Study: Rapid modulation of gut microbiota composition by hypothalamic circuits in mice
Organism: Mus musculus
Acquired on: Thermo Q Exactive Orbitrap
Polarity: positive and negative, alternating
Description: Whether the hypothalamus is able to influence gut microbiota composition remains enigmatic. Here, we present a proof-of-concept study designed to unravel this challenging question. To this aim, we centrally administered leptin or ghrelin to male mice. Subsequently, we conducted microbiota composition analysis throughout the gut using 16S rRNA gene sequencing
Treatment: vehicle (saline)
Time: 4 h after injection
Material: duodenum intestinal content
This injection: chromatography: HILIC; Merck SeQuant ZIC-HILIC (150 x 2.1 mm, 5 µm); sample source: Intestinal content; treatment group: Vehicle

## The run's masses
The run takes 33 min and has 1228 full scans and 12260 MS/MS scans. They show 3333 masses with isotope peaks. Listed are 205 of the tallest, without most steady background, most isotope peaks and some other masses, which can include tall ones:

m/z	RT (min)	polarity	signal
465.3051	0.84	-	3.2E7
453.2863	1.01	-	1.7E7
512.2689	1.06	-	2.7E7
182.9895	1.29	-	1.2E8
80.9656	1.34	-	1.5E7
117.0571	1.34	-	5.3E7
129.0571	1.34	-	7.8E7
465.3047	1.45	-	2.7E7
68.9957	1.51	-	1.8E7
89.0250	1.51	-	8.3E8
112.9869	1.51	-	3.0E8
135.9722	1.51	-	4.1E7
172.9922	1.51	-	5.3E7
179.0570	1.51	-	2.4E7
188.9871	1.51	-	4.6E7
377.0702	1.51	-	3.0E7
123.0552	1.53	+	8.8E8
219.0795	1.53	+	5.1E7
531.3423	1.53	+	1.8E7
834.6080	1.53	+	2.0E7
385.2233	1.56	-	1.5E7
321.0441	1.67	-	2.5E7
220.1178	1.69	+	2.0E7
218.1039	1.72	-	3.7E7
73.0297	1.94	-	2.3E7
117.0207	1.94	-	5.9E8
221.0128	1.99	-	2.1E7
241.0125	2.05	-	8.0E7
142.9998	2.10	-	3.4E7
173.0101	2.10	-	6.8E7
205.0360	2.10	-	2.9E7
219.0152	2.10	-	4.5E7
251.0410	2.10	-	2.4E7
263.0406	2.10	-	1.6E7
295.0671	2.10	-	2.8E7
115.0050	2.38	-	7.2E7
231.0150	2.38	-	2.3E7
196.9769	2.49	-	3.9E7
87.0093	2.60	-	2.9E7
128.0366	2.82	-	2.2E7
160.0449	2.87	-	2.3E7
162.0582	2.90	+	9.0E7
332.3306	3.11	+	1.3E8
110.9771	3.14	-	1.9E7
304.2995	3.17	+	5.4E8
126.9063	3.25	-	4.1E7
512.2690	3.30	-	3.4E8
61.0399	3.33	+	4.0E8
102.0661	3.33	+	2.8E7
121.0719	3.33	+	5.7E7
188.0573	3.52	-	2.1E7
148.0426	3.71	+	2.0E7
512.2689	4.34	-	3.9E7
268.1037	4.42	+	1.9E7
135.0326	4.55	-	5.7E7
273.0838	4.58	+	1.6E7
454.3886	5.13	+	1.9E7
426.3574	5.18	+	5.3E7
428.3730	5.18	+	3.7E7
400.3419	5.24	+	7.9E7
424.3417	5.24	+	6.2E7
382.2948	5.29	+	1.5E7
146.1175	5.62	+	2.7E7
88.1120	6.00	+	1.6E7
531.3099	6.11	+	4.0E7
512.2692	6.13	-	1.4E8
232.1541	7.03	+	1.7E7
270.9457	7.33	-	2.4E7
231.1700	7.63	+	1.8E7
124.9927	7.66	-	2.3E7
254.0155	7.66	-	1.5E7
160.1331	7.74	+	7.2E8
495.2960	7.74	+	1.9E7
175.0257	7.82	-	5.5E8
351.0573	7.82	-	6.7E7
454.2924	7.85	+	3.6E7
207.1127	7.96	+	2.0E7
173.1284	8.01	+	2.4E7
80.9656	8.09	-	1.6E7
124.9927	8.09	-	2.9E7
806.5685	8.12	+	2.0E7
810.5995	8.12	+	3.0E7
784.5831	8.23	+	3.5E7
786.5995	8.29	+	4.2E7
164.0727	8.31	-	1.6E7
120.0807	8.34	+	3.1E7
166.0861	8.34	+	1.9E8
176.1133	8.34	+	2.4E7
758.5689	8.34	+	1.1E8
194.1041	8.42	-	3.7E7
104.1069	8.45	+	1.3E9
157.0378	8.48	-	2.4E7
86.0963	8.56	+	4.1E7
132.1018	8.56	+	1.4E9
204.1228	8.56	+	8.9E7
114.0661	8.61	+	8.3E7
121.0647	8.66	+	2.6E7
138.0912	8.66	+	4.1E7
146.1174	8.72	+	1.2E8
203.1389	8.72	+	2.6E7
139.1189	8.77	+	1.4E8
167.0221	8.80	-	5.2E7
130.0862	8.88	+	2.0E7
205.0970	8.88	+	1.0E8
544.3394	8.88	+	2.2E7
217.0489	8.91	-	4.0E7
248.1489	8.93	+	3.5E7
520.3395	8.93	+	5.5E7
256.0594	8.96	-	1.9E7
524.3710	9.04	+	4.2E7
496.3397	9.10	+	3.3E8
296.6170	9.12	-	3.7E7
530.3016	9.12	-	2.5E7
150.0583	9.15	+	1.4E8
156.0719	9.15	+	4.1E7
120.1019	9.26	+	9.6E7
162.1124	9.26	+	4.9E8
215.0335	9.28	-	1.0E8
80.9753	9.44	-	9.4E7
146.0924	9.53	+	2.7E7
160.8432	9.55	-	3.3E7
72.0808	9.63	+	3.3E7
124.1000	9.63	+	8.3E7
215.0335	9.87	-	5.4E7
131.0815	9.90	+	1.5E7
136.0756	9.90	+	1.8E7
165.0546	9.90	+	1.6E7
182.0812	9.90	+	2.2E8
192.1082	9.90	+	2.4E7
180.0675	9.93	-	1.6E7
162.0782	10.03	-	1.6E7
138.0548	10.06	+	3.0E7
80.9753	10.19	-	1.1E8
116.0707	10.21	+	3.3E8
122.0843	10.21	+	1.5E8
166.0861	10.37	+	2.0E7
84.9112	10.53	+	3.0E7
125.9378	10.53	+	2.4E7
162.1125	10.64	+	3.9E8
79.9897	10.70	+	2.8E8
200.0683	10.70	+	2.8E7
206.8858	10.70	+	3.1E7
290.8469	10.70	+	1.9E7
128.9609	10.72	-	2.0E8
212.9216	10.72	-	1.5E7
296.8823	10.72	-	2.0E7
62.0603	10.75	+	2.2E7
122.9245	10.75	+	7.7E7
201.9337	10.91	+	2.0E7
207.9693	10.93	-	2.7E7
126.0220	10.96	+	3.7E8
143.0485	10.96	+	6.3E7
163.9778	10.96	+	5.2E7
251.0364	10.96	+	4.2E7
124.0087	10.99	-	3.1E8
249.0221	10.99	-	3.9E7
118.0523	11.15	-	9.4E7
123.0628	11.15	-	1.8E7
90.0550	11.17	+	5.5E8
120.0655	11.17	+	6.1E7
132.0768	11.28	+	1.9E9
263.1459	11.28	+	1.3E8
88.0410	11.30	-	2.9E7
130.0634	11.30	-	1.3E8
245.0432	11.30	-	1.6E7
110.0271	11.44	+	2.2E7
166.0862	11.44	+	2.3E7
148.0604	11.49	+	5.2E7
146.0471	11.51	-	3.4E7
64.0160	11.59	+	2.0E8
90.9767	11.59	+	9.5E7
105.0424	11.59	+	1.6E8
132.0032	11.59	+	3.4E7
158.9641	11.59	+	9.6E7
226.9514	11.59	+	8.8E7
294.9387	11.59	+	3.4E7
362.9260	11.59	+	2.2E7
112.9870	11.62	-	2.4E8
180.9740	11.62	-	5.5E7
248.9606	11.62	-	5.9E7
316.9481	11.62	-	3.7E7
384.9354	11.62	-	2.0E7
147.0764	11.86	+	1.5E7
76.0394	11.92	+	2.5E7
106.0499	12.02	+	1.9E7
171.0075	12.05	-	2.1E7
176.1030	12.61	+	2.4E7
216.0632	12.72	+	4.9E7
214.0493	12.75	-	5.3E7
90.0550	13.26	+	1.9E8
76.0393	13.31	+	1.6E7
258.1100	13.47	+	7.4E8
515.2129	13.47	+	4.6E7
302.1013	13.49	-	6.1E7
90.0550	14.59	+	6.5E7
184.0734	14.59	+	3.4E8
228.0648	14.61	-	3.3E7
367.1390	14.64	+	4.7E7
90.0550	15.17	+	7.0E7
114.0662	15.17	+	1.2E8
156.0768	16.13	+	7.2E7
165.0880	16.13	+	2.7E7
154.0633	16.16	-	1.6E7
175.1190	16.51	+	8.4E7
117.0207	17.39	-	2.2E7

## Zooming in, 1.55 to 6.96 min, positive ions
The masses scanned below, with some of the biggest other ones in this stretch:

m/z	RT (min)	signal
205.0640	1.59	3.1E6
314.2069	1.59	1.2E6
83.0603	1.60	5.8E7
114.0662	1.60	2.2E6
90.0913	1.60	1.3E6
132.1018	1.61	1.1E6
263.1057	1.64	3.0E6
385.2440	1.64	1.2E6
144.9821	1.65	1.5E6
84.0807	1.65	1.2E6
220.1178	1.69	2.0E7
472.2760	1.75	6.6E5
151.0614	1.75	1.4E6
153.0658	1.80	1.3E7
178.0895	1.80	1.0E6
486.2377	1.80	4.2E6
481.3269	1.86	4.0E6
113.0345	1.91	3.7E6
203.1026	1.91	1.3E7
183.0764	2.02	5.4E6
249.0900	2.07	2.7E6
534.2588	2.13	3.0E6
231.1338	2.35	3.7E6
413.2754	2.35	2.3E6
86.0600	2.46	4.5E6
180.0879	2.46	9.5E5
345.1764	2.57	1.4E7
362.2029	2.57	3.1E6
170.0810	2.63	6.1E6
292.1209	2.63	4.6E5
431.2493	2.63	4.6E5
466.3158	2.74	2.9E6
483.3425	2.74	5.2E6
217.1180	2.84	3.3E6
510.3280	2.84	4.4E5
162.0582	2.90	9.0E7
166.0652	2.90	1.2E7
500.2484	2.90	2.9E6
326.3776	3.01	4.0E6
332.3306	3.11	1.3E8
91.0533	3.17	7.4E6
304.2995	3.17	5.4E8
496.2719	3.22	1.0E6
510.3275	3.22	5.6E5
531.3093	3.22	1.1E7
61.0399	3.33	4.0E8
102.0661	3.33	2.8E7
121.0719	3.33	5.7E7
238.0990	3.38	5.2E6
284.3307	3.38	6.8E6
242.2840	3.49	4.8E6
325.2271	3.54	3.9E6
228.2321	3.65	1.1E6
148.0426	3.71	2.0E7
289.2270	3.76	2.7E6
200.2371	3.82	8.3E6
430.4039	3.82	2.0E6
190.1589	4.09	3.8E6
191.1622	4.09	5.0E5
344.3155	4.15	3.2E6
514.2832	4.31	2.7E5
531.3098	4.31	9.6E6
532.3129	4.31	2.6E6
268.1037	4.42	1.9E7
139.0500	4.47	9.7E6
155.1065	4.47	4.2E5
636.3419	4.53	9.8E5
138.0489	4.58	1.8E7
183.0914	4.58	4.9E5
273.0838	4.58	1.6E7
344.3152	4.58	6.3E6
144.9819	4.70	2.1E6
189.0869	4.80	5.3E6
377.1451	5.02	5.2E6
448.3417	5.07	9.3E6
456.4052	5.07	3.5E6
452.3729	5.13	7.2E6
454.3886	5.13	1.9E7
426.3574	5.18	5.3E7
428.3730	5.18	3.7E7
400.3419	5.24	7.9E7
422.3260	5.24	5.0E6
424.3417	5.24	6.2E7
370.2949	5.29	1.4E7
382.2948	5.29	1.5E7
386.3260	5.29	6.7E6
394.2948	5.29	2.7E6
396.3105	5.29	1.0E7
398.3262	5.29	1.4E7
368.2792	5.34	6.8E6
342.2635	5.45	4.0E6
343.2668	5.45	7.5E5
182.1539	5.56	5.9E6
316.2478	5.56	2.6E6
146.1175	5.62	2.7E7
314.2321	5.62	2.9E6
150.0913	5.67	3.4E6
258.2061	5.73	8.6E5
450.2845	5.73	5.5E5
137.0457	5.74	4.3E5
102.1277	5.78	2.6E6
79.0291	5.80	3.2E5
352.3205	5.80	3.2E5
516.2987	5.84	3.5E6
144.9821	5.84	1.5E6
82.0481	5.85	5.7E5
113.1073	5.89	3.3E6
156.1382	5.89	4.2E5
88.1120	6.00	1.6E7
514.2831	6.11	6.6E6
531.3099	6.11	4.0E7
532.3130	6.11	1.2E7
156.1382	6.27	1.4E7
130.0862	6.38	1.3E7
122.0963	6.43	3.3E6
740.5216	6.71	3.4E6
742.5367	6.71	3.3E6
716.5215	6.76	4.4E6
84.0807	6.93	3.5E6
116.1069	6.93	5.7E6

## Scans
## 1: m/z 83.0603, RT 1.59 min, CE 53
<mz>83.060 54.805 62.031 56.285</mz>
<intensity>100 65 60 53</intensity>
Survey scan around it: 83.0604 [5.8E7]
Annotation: The ion is C4H7N2+. This scan alone may not settle the call. Much of the strong signal is not assigned to this ion.

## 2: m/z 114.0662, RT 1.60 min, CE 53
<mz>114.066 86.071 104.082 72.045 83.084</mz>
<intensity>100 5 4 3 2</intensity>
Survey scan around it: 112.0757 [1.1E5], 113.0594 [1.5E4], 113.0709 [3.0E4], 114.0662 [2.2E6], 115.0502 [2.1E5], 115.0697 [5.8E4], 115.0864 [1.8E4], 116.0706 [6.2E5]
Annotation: Ion C4H8N3O+, likely [M+H]+ of C4H7N3O; structure open.
Candidates for C4H7N3O [M+H]+, with the chance of each:
  Creatinine, Cn1cc(O)nc1N (0.42)
  not listed (0.58)
Peak assignments:
  114.066: C4H8N3O+ precursor
  86.071: C3H8N3+ (CO lost)
  72.045: C3H6NO+ (CH2N2 lost)

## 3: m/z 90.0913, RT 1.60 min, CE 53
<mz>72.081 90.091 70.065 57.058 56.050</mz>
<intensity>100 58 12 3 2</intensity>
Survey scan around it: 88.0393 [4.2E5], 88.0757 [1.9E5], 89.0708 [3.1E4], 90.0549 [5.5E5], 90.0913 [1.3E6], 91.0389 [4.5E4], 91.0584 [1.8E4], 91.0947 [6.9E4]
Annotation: Likely Dimethylethanolamine, CN(C)CCO (C4H11NO, [M+H]+). Class: Organonitrogen compounds.
Candidates for C4H11NO [M+H]+, with the chance of each:
  Dimethylethanolamine, CN(C)CCO (0.77)
  not listed (0.23)
Peak assignments:
  90.091: C4H12NO+ precursor
  72.081: C4H10N+ (H2O lost)

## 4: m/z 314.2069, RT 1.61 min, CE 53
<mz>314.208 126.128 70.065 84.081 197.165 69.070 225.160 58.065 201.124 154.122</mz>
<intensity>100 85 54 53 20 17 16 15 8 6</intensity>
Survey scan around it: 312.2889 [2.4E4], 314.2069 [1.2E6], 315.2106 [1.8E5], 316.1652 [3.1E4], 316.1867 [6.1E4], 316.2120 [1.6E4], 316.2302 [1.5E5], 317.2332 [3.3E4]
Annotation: Best ion formula, uncertain: C15H28N3O4+. This spectrum alone may not be enough to confirm it.
Candidates for C15H27N3O4 [M+H]+, with the chance of each:
  Val-Val-Pro, CC(C)C(N)C(=O)NC(C(=O)N1CCCC1C(=O)O)C(C)C (0.32)
  not listed (0.68)
Peak assignments:
  314.208: C15H28N3O4+ precursor
  225.160: C12H21N2O2+ (C3H7NO2 lost)
  201.124: C9H17N2O3+
  197.165: C11H21N2O+
  154.122: C9H16NO+
  126.128: C8H16N+
  84.081: C5H10N+
  70.065: C4H8N+
  69.070: C5H9+
  58.065: C3H8N+

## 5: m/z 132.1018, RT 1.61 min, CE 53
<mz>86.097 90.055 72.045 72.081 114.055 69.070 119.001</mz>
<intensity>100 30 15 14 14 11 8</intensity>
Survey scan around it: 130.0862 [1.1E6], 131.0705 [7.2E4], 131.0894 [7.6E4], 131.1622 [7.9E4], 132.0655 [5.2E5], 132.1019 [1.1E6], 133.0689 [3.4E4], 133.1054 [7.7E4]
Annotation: Tentatively Leucine, CC(C)CC(N)C(=O)O or a related isomer (C6H13NO2, [M+H]+). Class: Carboxylic acids and derivatives.
Peak assignments:
  90.055: C3H8NO2+ (C3H6 lost)
  86.097: C5H12N+ (CH2O2 lost)
  72.081: C4H10N+ (C2H4O2 lost)
  72.045: C3H6NO+ (C3H8O lost)
  69.070: C5H9+ (CH5NO2 lost)

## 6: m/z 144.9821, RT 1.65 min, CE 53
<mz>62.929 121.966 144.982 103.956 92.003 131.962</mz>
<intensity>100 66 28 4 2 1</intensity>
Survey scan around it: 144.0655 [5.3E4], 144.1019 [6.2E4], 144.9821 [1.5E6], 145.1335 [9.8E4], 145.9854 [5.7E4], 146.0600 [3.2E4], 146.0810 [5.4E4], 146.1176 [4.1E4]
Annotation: Reads as inorganic or metal-containing ion.

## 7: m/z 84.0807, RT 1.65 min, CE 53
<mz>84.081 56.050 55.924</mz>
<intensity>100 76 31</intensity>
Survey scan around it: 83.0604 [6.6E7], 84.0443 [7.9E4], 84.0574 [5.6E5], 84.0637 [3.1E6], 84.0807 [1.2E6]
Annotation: The ion is C5H10N+. This scan alone may not settle the call. The spectrum may be mixed.
Candidates for C5H9N [M+H]+, with the chance of each:
  Pentanenitrile, CCCCC#N (0.09)
  2-Methylbutyronitrile, CCC(C)C#N (0.04)
  not listed (0.87)
Peak assignments:
  84.081: C5H10N+ precursor
  56.050: C3H6N+ (C2H4 lost)

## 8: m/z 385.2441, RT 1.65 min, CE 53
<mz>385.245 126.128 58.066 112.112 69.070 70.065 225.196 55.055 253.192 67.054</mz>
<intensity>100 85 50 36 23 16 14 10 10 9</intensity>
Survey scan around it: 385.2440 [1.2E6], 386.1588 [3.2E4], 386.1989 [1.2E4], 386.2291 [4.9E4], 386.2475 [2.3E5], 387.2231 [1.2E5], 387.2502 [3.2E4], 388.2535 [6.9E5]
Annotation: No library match. Ranked ion formulas (unconfirmed): C18H33N4O5+, score 0.51. The first would be C18H32N4O5 as [M+H]+. Under C18H33N4O5+: assigned product ions: 253.192 C14H25N2O2+, 225.196 C13H25N2O+, 126.128 C8H16N+, 112.112 C7H14N+, 70.065 C4H8N+, 69.070 C5H9+, 67.054 C5H7+, 58.066 C3H8N+, 55.055 C4H7+.

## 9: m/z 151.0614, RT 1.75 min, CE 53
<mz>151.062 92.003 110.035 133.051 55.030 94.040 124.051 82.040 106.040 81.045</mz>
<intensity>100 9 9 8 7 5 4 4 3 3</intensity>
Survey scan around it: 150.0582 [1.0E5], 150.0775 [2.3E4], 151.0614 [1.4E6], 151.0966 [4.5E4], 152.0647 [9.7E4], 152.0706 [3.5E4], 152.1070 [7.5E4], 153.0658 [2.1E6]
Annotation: The ion is C6H7N4O+. Class: Imidazopyrimidines.
Peak assignments:
  151.062: C6H7N4O+ precursor
  133.051: C6H5N4+ (H2O lost)
  124.051: C5H6N3O+ (HCN lost)
  110.035: C4H4N3O+ (C2H3N lost)
  106.040: C5H4N3+ (CH3NO lost)
  94.040: C4H4N3+ (C2H3NO lost)
  82.040: C3H4N3+ (C3H3NO lost)
  81.045: C4H5N2+ (C2H2N2O lost)
  55.030: C2H3N2+ (C4H4N2O lost)

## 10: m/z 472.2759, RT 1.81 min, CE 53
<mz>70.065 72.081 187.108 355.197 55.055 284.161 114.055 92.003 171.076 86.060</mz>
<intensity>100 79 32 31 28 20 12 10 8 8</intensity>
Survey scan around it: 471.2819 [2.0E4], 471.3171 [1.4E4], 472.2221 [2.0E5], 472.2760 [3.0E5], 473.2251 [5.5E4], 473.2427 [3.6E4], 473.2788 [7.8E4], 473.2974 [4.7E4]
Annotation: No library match. Formula: undetermined. Fragments with one fitting formula: 171.076 C7H11N2O3+, 114.055 C5H8NO2+, 86.060 C4H8NO+, 72.081 C4H10N+, 70.065 C4H8N+, 55.055 C4H7+.

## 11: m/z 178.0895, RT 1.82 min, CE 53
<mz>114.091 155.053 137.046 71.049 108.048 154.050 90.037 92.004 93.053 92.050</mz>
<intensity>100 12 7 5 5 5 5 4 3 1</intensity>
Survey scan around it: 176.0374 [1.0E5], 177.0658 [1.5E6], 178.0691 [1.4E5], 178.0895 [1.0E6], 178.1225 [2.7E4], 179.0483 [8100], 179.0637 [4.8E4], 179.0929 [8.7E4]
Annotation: Ion C7H16NO2S+, likely [M+H]+ of C7H15NO2S; structure open.
Peak assignments:
  114.091: C6H12NO+ (CH4OS lost)
  108.048: C3H10NOS+ (C4H6O lost)
  90.037: C3H8NS+ (C4H8O2 lost)
  71.049: C4H7O+

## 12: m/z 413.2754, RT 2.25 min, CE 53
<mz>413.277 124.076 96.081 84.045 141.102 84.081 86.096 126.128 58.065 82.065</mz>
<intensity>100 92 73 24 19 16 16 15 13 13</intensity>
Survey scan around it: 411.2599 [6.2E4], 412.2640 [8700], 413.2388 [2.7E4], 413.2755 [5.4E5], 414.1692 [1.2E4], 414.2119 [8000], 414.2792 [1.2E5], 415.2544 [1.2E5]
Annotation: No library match. Ranked ion formulas (unconfirmed): C20H37N4O5+, score 0.76. The first would be C20H36N4O5 as [M+H]+. Under C20H37N4O5+: fragment formulas: 141.102 C7H13N2O+, 126.128 C8H16N+, 124.076 C7H10NO+, 96.081 C6H10N+, 86.096 C5H12N+, 84.081 C5H10N+, 84.045 C4H6NO+, 82.065 C5H8N+, 58.065 C3H8N+.

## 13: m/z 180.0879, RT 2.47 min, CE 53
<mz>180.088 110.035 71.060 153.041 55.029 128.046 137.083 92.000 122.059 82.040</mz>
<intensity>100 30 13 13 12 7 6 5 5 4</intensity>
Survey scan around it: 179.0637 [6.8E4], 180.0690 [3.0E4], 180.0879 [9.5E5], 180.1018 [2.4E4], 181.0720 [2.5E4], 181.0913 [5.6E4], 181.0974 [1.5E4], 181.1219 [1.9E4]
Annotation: Tentatively CN(C)c1nc2nc[nH]c2c(=O)[nH]1 (C7H9N5O, [M+H]+). Class: Imidazopyrimidines.
Candidates for C7H9N5O [M+H]+, with the chance of each:
  CN(C)c1nc2nc[nH]c2c(=O)[nH]1 (0.62)
  not listed (0.38)
Peak assignments:
  180.088: C7H10N5O+ precursor
  137.083: C6H9N4+ (HNCO lost)
  122.059: C5H6N4+•
  110.035: C4H4N3O+ (C3H6N2 lost)
  92.000: C4N2O+•
  82.040: C3H4N3+ (C4H6N2O lost)
  71.060: C3H7N2+
  55.029: C2H3N2+

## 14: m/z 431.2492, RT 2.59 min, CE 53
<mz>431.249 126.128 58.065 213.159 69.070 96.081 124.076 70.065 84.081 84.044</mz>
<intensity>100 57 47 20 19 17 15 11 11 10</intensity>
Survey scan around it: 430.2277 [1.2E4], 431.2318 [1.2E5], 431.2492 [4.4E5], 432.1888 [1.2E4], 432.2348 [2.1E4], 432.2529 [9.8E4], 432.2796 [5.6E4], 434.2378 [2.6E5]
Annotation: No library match. Ranked ion formulas (unconfirmed): C19H35N4O7+, score 0.12. Fragments with one fitting formula: 126.128 C8H16N+, 124.076 C7H10NO+, 96.081 C6H10N+, 84.081 C5H10N+, 84.044 C4H6NO+, 70.065 C4H8N+, 69.070 C5H9+, 58.065 C3H8N+.

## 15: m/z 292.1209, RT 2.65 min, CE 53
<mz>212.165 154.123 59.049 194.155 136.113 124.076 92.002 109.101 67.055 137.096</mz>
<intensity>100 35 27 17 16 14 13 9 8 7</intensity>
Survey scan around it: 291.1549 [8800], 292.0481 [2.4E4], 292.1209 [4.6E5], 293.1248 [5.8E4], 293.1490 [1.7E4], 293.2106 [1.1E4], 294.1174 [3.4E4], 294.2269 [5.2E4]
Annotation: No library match. Ranked ion formulas (unconfirmed): C12H22NO5S+, score 0.62. The first would be C12H21NO5S as [M+H]+. Under C12H22NO5S+: fragments: 212.165 C12H22NO2+, 154.123 C9H16NO+, 137.096 C9H13O+, 136.113 C9H14N+, 124.076 C7H10NO+, 109.101 C8H13+, 67.055 C5H7+, 59.049 C3H7O+. Mass differences fit SO3 to 212.165.

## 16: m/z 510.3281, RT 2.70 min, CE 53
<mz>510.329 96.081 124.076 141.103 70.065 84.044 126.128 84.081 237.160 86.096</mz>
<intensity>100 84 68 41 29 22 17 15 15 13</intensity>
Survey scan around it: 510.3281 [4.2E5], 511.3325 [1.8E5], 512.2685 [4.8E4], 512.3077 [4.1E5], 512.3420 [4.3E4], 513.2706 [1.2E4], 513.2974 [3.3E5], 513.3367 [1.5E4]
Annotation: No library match. Ranked ion formulas (unconfirmed): C25H44N5O6+, score 0.16. Fragments with one fitting formula: 141.103 C7H13N2O+, 126.128 C8H16N+, 124.076 C7H10NO+, 96.081 C6H10N+, 86.096 C5H12N+, 84.081 C5H10N+, 84.044 C4H6NO+, 70.065 C4H8N+.

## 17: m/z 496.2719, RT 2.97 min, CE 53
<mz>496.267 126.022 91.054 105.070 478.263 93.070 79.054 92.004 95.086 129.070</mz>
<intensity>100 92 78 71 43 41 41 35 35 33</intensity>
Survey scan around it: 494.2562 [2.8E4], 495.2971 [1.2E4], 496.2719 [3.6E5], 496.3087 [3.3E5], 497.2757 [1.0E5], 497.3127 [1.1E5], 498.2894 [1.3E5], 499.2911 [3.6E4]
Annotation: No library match. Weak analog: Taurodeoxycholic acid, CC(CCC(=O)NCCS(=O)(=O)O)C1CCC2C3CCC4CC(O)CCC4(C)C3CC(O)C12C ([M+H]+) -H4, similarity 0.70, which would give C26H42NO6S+. Ranked ion formulas (unconfirmed): C26H42NO6S+, score 0.79. Under C26H42NO6S+: peaks explained: 478.263 C26H40NO5S+, 129.070 C10H9+, 126.022 C2H8NO3S+, 105.070 C8H9+, 95.086 C7H11+, 93.070 C7H9+, 91.054 C7H7+, 79.054 C6H7+. Mass differences fit H2O to 478.263.

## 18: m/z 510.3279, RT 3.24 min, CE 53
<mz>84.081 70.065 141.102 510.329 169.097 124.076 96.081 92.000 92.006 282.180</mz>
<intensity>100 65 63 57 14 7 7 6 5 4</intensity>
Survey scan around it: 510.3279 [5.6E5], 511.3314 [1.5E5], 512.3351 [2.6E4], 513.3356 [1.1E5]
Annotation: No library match. Formula: undetermined. Fragments with one fitting formula: 169.097 C8H13N2O2+, 141.102 C7H13N2O+, 124.076 C7H10NO+, 96.081 C6H10N+, 84.081 C5H10N+, 70.065 C4H8N+.

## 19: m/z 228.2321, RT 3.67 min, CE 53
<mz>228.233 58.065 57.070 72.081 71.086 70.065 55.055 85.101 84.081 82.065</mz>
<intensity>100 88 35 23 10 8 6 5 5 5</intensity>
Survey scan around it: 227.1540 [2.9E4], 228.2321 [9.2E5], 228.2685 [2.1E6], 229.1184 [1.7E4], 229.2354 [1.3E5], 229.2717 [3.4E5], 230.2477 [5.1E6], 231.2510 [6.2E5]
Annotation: Ion C14H30NO+, likely [M+H]+ of C14H29NO; structure open. The spectrum may be mixed.
Peak assignments:
  228.233: C14H30NO+ precursor
  85.101: C6H13+
  84.081: C5H10N+
  82.065: C5H8N+
  72.081: C4H10N+
  71.086: C5H11+
  70.065: C4H8N+
  58.065: C3H8N+
  57.070: C4H9+
  55.055: C4H7+

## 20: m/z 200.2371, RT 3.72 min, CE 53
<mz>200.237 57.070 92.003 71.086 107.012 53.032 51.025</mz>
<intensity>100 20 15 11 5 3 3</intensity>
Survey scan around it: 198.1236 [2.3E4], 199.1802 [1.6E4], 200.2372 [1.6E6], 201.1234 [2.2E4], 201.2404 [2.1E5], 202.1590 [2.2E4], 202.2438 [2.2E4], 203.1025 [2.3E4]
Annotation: The ion is C13H30N+. Class: Organonitrogen compounds. This scan alone may not settle the call.
Peak assignments:
  200.237: C13H30N+ precursor
  71.086: C5H11+
  57.070: C4H9+

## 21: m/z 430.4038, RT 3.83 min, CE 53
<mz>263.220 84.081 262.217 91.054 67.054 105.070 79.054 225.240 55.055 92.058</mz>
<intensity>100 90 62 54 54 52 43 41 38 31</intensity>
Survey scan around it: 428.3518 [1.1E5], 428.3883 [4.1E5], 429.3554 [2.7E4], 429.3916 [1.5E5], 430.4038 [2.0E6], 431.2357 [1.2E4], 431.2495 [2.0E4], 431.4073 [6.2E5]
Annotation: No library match. Formula: undetermined. Fragments with one fitting formula: 105.070 C8H9+, 91.054 C7H7+, 84.081 C5H10N+, 79.054 C6H7+, 67.054 C5H7+, 55.055 C4H7+.

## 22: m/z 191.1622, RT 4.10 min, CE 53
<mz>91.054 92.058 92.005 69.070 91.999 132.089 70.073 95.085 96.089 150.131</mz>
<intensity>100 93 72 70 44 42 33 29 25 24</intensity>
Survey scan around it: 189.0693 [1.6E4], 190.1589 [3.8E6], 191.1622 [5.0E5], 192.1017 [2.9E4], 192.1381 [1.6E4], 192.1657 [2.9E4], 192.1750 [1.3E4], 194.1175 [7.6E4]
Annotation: The ion is C13H20N+. What was isolated is the M+1 isotope of that ion.

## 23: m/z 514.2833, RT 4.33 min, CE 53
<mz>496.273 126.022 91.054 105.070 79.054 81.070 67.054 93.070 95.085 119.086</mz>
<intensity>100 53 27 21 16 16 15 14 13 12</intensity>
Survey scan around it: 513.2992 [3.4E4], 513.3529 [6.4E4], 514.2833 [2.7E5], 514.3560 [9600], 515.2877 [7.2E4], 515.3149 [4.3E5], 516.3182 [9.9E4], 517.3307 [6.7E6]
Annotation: Best ion formula, uncertain: C26H44NO7S+. Class: Steroids and steroid derivatives.
Peak assignments:
  496.273: C26H42NO6S+ (H2O lost)
  126.022: C2H8NO3S+
  119.086: C9H11+
  105.070: C8H9+
  95.085: C7H11+
  93.070: C7H9+
  91.054: C7H7+
  81.070: C6H9+
  79.054: C6H7+
  67.054: C5H7+

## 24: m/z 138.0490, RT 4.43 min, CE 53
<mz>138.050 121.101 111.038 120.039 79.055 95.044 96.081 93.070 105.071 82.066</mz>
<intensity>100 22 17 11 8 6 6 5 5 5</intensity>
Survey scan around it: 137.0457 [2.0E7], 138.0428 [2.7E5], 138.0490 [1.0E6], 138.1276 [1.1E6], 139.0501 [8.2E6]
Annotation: The ion is C5H5N4O+. What was isolated is the M+1 isotope of that ion. The spectrum may be mixed.

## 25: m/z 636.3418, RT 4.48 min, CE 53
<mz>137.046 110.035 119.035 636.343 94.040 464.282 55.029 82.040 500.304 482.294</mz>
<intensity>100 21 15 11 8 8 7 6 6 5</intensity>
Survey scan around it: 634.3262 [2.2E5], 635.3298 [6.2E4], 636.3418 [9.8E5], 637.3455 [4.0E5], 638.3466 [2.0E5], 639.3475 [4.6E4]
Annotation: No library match. Formula: undetermined. Fragments with one fitting formula: 137.046 C5H5N4O+, 119.035 C5H3N4+, 110.035 C4H4N3O+, 94.040 C4H4N3+, 82.040 C3H4N3+, 55.029 C2H3N2+.

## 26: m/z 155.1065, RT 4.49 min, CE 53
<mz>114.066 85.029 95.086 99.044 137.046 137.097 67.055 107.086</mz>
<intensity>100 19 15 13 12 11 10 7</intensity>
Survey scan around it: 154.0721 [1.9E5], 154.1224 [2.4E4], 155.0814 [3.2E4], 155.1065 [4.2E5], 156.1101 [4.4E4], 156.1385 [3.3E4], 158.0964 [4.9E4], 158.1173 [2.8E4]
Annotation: Ion C9H15O2+, likely [M+H]+ of C9H14O2; structure open.

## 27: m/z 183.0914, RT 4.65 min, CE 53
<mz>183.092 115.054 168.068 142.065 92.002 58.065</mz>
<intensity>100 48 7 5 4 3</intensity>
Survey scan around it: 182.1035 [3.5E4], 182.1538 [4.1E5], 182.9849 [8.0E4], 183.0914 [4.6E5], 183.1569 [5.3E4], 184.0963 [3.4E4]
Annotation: Tentatively Harman, Cc1nccc2c1[nH]c1ccccc12 (C12H10N2, [M+H]+).
Candidates for C12H10N2 [M+H]+, with the chance of each:
  Harman, Cc1nccc2c1[nH]c1ccccc12 (0.64)
  not listed (0.36)
Peak assignments:
  183.092: C12H11N2+ precursor
  168.068: C11H8N2+•
  142.065: C10H8N+ (C2H3N lost)
  115.054: C9H7+ (C3H4N2 lost)

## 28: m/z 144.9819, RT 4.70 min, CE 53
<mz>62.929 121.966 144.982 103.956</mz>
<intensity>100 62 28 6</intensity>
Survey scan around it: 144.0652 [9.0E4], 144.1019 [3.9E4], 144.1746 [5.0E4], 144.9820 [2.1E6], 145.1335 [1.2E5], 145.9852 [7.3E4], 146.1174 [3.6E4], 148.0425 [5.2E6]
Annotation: Reads as inorganic or metal-containing ion.

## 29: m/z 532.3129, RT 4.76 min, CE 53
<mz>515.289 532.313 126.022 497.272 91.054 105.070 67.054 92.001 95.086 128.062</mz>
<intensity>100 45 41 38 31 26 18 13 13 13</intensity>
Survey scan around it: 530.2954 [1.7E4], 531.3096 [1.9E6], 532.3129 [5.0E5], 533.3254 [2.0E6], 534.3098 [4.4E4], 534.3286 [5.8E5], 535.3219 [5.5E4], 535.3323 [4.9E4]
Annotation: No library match. Formula: undetermined. Fragments with one fitting formula: 105.070 C8H9+, 95.086 C7H11+, 91.054 C7H7+, 67.054 C5H7+.

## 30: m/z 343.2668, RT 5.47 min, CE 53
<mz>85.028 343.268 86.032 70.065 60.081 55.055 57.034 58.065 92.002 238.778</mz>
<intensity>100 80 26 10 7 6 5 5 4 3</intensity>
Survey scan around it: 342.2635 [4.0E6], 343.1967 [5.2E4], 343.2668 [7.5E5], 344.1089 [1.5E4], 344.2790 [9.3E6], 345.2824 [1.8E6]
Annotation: Best ion formula, uncertain: C19H36NO4+. What was isolated is the M+1 isotope of that ion.

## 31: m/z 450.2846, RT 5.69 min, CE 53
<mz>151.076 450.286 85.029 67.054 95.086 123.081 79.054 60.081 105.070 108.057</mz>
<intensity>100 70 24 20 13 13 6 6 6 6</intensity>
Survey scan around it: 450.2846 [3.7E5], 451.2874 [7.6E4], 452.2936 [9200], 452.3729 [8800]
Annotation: Best ion formula, uncertain: C25H40NO6+.
Peak assignments:
  450.286: C25H40NO6+ precursor
  151.076: C9H11O2+
  123.081: C8H11O+
  105.070: C8H9+
  95.086: C7H11+
  85.029: C4H5O2+
  79.054: C6H7+
  67.054: C5H7+
  60.081: C3H10N+

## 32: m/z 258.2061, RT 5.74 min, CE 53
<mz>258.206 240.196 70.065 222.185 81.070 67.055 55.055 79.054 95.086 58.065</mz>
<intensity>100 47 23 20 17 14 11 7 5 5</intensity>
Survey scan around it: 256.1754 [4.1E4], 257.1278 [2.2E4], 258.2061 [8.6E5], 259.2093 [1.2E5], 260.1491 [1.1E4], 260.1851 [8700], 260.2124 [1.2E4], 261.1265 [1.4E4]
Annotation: Ion C14H28NO3+, likely [M+H]+ of C14H27NO3; structure open.
Candidates for C14H27NO3 [M+H]+, with the chance of each:
  CC1NC(CCCCCCCC(=O)O)CCC1O (0.46)
  not listed (0.54)
Peak assignments:
  258.206: C14H28NO3+ precursor
  240.196: C14H26NO2+ (H2O lost)
  222.185: C14H24NO+ (2 H2O lost)
  95.086: C7H11+
  81.070: C6H9+
  79.054: C6H7+
  70.065: C4H8N+
  67.055: C5H7+
  58.065: C3H8N+
  55.055: C4H7+

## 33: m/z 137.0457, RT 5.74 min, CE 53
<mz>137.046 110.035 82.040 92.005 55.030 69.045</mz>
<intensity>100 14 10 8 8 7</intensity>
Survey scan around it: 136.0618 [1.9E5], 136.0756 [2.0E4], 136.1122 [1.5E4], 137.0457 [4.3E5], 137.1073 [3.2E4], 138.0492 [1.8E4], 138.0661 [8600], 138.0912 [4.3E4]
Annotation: Ion C5H5N4O+, likely [M+H]+ of C5H4N4O; structure open.
Candidates for C5H4N4O [M+H]+, with the chance of each:
  Allopurinol, Oc1ncnc2n[nH]cc12 (0.27)
  8H-purin-2-ol, Oc1ncc2c(n1)=NCN=2 (0.08)
  not listed (0.65)
Peak assignments:
  137.046: C5H5N4O+ precursor
  110.035: C4H4N3O+ (HCN lost)
  82.040: C3H4N3+ (C2HNO lost)
  69.045: C3H5N2+ (C2N2O lost)
  55.030: C2H3N2+ (C3H2N2O lost)

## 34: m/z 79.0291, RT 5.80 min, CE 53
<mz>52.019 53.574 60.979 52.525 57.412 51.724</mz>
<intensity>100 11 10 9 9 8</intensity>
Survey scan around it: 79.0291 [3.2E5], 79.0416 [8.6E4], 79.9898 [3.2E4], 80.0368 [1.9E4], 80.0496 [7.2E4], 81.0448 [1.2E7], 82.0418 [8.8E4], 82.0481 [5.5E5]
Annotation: Ion C4H3N2+, likely [M+H]+ of C4H2N2; structure open. This scan alone may not settle the call.
Peak assignments:
  52.019: C3H2N+ (HCN lost)

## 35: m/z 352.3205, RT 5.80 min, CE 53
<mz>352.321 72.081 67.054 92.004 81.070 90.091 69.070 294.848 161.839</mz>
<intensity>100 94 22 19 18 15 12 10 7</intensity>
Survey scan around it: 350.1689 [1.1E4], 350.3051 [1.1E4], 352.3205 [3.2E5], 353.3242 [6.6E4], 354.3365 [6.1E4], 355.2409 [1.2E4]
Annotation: Tentatively 2-(dimethylamino)ethyl (9Z,12Z)-octadeca-9,12-dienoate, CCCCCC=CCC=CCCCCCCCC(=O)OCCN(C)C or a related isomer (C22H41NO2, [M+H]+). Class: Fatty Acyls.
Candidates for C22H41NO2 [M+H]+, with the chance of each:
  2-(dimethylamino)ethyl (9Z,12Z)-octadeca-9,12-dienoate, CCCCCC=CCC=CCCCCCCCC(=O)OCCN(C)C (0.30)
  CCCCCC=CCC=CCCCCCCCC(=O)OC(C)N(C)C (in silico) (0.03)
  not listed (0.67)
Peak assignments:
  352.321: C22H42NO2+ precursor
  90.091: C4H12NO+
  81.070: C6H9+
  72.081: C4H10N+
  69.070: C5H9+
  67.054: C5H7+

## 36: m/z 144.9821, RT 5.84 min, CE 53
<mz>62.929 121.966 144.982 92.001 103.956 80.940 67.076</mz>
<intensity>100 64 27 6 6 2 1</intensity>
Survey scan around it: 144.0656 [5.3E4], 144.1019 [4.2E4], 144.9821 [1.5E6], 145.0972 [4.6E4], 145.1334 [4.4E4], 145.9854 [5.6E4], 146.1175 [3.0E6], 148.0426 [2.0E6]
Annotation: Reads as inorganic or metal-containing ion.

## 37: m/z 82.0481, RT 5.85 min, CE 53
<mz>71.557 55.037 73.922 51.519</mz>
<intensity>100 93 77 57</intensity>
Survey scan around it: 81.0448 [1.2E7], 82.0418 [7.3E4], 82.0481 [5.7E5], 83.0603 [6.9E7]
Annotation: The ion is C4H5N2+. What was isolated is the M+1 isotope of that ion.

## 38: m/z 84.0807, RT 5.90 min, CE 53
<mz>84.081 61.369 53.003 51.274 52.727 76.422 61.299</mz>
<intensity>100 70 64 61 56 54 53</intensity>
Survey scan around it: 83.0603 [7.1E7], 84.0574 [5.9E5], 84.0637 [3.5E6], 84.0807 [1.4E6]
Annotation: The ion is C5H10N+. This scan alone may not settle the call. The spectrum may be mixed.

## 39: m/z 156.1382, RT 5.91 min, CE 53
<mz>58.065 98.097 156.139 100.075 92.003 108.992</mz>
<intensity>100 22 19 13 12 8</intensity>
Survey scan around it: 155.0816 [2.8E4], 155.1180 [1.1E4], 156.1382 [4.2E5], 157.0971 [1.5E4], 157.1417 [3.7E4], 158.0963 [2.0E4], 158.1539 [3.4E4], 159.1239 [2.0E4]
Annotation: Ion C9H18NO+, likely [M+H]+ of C9H17NO; structure open.
Candidates for C9H17NO [M+H]+, with the chance of each:
  Triacetonamine, CC1(C)CC(=O)CC(C)(C)N1 (0.45)
  4-(2-methylpropylimino)pentan-2-one, CC(=O)CC(C)=NCC(C)C (0.04)
  1,2,2,6-tetramethylpiperidin-4-one, CC1CC(=O)CC(C)(C)N1C (0.03)
  not listed (0.48)
Peak assignments:
  156.139: C9H18NO+ precursor
  100.075: C5H10NO+ (C4H8 lost)
  98.097: C6H12N+ (C3H6O lost)
  58.065: C3H8N+ (C6H10O lost)

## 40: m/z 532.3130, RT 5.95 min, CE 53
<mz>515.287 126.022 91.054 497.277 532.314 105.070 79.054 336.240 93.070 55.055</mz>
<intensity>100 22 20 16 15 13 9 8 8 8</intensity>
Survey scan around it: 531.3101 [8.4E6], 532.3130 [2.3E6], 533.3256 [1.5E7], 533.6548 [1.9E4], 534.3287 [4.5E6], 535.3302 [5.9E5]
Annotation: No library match. Formula: undetermined. Mass differences fit NH3 to 515.287, H2O + NH3 to 497.277. Fragments with one fitting formula: 105.070 C8H9+, 93.070 C7H9+, 91.054 C7H7+, 79.054 C6H7+, 55.055 C4H7+.

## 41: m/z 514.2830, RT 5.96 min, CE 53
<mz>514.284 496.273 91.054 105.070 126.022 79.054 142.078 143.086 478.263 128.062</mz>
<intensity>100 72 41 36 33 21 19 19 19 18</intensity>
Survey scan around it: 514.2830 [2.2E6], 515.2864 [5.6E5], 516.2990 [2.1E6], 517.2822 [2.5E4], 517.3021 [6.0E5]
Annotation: Best ion formula, uncertain: C26H44NO7S+. Class: Steroids and steroid derivatives.
Peak assignments:
  514.284: C26H44NO7S+ precursor
  496.273: C26H42NO6S+ (H2O lost)
  478.263: C26H40NO5S+ (2 H2O lost)
  143.086: C11H11+
  142.078: C11H10+•
  128.062: C10H8+•
  126.022: C2H8NO3S+
  105.070: C8H9+
  91.054: C7H7+
  79.054: C6H7+

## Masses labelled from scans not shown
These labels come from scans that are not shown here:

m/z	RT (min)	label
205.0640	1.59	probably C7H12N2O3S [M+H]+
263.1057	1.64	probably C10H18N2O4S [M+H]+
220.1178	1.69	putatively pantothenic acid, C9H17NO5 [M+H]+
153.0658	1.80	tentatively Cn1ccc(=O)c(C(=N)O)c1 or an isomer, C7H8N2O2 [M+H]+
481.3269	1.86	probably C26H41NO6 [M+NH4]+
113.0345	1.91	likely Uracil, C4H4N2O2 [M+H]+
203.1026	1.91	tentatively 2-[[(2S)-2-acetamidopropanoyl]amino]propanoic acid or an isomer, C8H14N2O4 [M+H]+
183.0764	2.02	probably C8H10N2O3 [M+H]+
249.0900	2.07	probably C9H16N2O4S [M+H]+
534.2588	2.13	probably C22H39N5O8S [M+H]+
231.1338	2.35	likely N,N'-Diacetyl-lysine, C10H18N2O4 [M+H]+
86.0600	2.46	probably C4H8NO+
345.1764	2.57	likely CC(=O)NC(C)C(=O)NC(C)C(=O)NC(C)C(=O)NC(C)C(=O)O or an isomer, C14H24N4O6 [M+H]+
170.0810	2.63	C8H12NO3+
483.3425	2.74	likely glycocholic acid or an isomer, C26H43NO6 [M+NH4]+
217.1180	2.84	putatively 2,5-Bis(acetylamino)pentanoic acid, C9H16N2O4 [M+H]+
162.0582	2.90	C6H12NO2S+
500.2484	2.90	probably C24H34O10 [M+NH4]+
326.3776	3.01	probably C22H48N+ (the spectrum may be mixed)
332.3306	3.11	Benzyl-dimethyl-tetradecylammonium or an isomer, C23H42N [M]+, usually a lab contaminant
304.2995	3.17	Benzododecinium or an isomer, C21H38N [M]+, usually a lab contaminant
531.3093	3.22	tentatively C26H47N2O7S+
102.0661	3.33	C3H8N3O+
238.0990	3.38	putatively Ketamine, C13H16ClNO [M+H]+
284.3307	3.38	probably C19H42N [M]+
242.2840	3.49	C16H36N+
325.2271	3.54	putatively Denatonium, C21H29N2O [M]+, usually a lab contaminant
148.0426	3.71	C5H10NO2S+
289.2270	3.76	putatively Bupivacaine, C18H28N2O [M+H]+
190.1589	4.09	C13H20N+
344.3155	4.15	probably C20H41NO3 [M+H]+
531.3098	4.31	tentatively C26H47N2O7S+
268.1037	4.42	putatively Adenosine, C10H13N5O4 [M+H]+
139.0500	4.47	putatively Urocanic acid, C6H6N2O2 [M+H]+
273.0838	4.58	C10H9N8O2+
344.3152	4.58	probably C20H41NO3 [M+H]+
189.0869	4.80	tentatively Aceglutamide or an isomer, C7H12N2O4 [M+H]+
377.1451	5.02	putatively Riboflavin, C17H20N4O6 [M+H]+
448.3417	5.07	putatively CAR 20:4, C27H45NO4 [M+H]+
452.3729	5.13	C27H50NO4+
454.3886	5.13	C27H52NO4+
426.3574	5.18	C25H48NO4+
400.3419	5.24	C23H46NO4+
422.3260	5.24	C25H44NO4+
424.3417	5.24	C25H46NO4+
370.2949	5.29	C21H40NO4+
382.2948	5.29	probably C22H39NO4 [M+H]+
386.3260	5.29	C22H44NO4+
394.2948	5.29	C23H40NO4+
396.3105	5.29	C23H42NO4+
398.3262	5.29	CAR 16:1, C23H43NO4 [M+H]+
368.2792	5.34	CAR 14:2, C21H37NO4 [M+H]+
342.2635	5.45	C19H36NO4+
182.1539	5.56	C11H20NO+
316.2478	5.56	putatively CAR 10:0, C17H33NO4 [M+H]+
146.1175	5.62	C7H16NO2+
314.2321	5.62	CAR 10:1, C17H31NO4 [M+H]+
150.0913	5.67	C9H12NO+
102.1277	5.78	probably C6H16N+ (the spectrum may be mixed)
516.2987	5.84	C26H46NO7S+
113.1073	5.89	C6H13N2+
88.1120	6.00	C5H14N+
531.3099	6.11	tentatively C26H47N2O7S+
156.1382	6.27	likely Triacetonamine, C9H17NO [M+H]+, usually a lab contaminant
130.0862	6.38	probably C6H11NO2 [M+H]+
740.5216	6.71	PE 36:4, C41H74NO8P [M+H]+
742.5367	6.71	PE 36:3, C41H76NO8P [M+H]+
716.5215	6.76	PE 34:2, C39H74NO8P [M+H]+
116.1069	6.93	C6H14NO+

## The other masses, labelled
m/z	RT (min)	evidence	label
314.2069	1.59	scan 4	tentatively C15H28N3O4+
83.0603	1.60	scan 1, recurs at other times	probably C4H7N2+ (the spectrum may be mixed) (perhaps background, or a peak's tail)
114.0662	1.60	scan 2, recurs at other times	probably C4H7N3O [M+H]+ (perhaps background, or a peak's tail)
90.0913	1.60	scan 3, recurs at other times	likely Dimethylethanolamine, C4H11NO [M+H]+ (perhaps background, or a peak's tail)
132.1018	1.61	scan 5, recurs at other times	tentatively Leucine or an isomer, C6H13NO2 [M+H]+ (perhaps background, or a peak's tail)
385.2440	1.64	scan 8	not assigned
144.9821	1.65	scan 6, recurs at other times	probably an inorganic or metal-containing ion (perhaps background, or a peak's tail)
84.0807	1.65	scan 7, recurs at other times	probably C5H10N+ (the spectrum may be mixed) (perhaps background, or a peak's tail)
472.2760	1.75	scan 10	not assigned
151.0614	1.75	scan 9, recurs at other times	C6H7N4O+ (perhaps background, or a peak's tail)
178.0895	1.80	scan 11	probably C7H15NO2S [M+H]+
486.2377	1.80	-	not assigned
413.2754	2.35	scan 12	not assigned
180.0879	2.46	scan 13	tentatively CN(C)c1nc2nc[nH]c2c(=O)[nH]1, C7H9N5O [M+H]+
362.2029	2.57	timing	probably [M+NH4]+ of the molecule that gives 345.1764 (C14H24N4O6)
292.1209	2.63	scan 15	not assigned
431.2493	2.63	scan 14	not assigned
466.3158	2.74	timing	probably [M+H]+ of the molecule that gives 483.3425 (likely glycocholic acid or an isomer)
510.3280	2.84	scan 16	not assigned
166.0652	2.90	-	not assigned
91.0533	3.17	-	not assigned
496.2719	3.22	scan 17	not assigned
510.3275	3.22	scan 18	not assigned
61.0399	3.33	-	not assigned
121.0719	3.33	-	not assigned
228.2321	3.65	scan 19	probably C14H29NO [M+H]+ (the spectrum may be mixed)
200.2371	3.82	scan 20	probably C13H30N+
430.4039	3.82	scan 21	not assigned
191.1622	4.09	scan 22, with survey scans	probably an isotope peak of 190.1589
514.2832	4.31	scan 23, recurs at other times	tentatively C26H44NO7S+ (perhaps background, or a peak's tail)
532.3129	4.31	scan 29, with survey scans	probably an isotope peak of 531.3098
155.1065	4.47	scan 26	probably C9H14O2 [M+H]+
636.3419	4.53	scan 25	not assigned
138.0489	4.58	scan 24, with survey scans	probably an isotope peak of 137.0457
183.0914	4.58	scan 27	tentatively Harman, C12H10N2 [M+H]+
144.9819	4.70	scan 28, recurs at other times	probably an inorganic or metal-containing ion (perhaps background, or a peak's tail)
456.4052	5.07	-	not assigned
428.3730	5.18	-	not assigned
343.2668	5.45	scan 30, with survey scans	probably an isotope peak of 342.2635
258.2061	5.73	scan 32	probably C14H27NO3 [M+H]+
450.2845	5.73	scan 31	tentatively C25H40NO6+
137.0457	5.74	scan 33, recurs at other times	probably C5H4N4O [M+H]+ (perhaps background, or a peak's tail)
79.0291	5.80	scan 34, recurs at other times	probably C4H2N2 [M+H]+ (perhaps background, or a peak's tail)
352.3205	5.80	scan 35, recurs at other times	tentatively 2-(dimethylamino)ethyl (9Z,12Z)-octadeca-9,12-dienoate or an isomer, C22H41NO2 [M+H]+ (perhaps background, or a peak's tail)
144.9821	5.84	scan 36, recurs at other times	probably an inorganic or metal-containing ion (perhaps background, or a peak's tail)
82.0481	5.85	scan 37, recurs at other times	perhaps an isotope peak of C4H5N2+ (perhaps background, or a peak's tail)
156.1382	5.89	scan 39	probably C9H17NO [M+H]+
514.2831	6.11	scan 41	tentatively C26H44NO7S+
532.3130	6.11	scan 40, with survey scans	probably an isotope peak of 531.3099
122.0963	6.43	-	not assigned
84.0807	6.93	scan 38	probably C5H10N+ (the spectrum may be mixed)

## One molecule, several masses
- At 2.57 min, 2 masses probably come from one molecule, likely CC(=O)NC(C)C(=O)NC(C)C(=O)NC(C)C(=O)NC(C)C(=O)O or an isomer (C14H24N4O6): 345.1764 [M+H]+ and 362.2029 [M+NH4]+.
- At 2.74 min, 2 masses probably come from one molecule, likely glycocholic acid or an isomer (C26H43NO6): 483.3425 [M+NH4]+ and 466.3158 [M+H]+.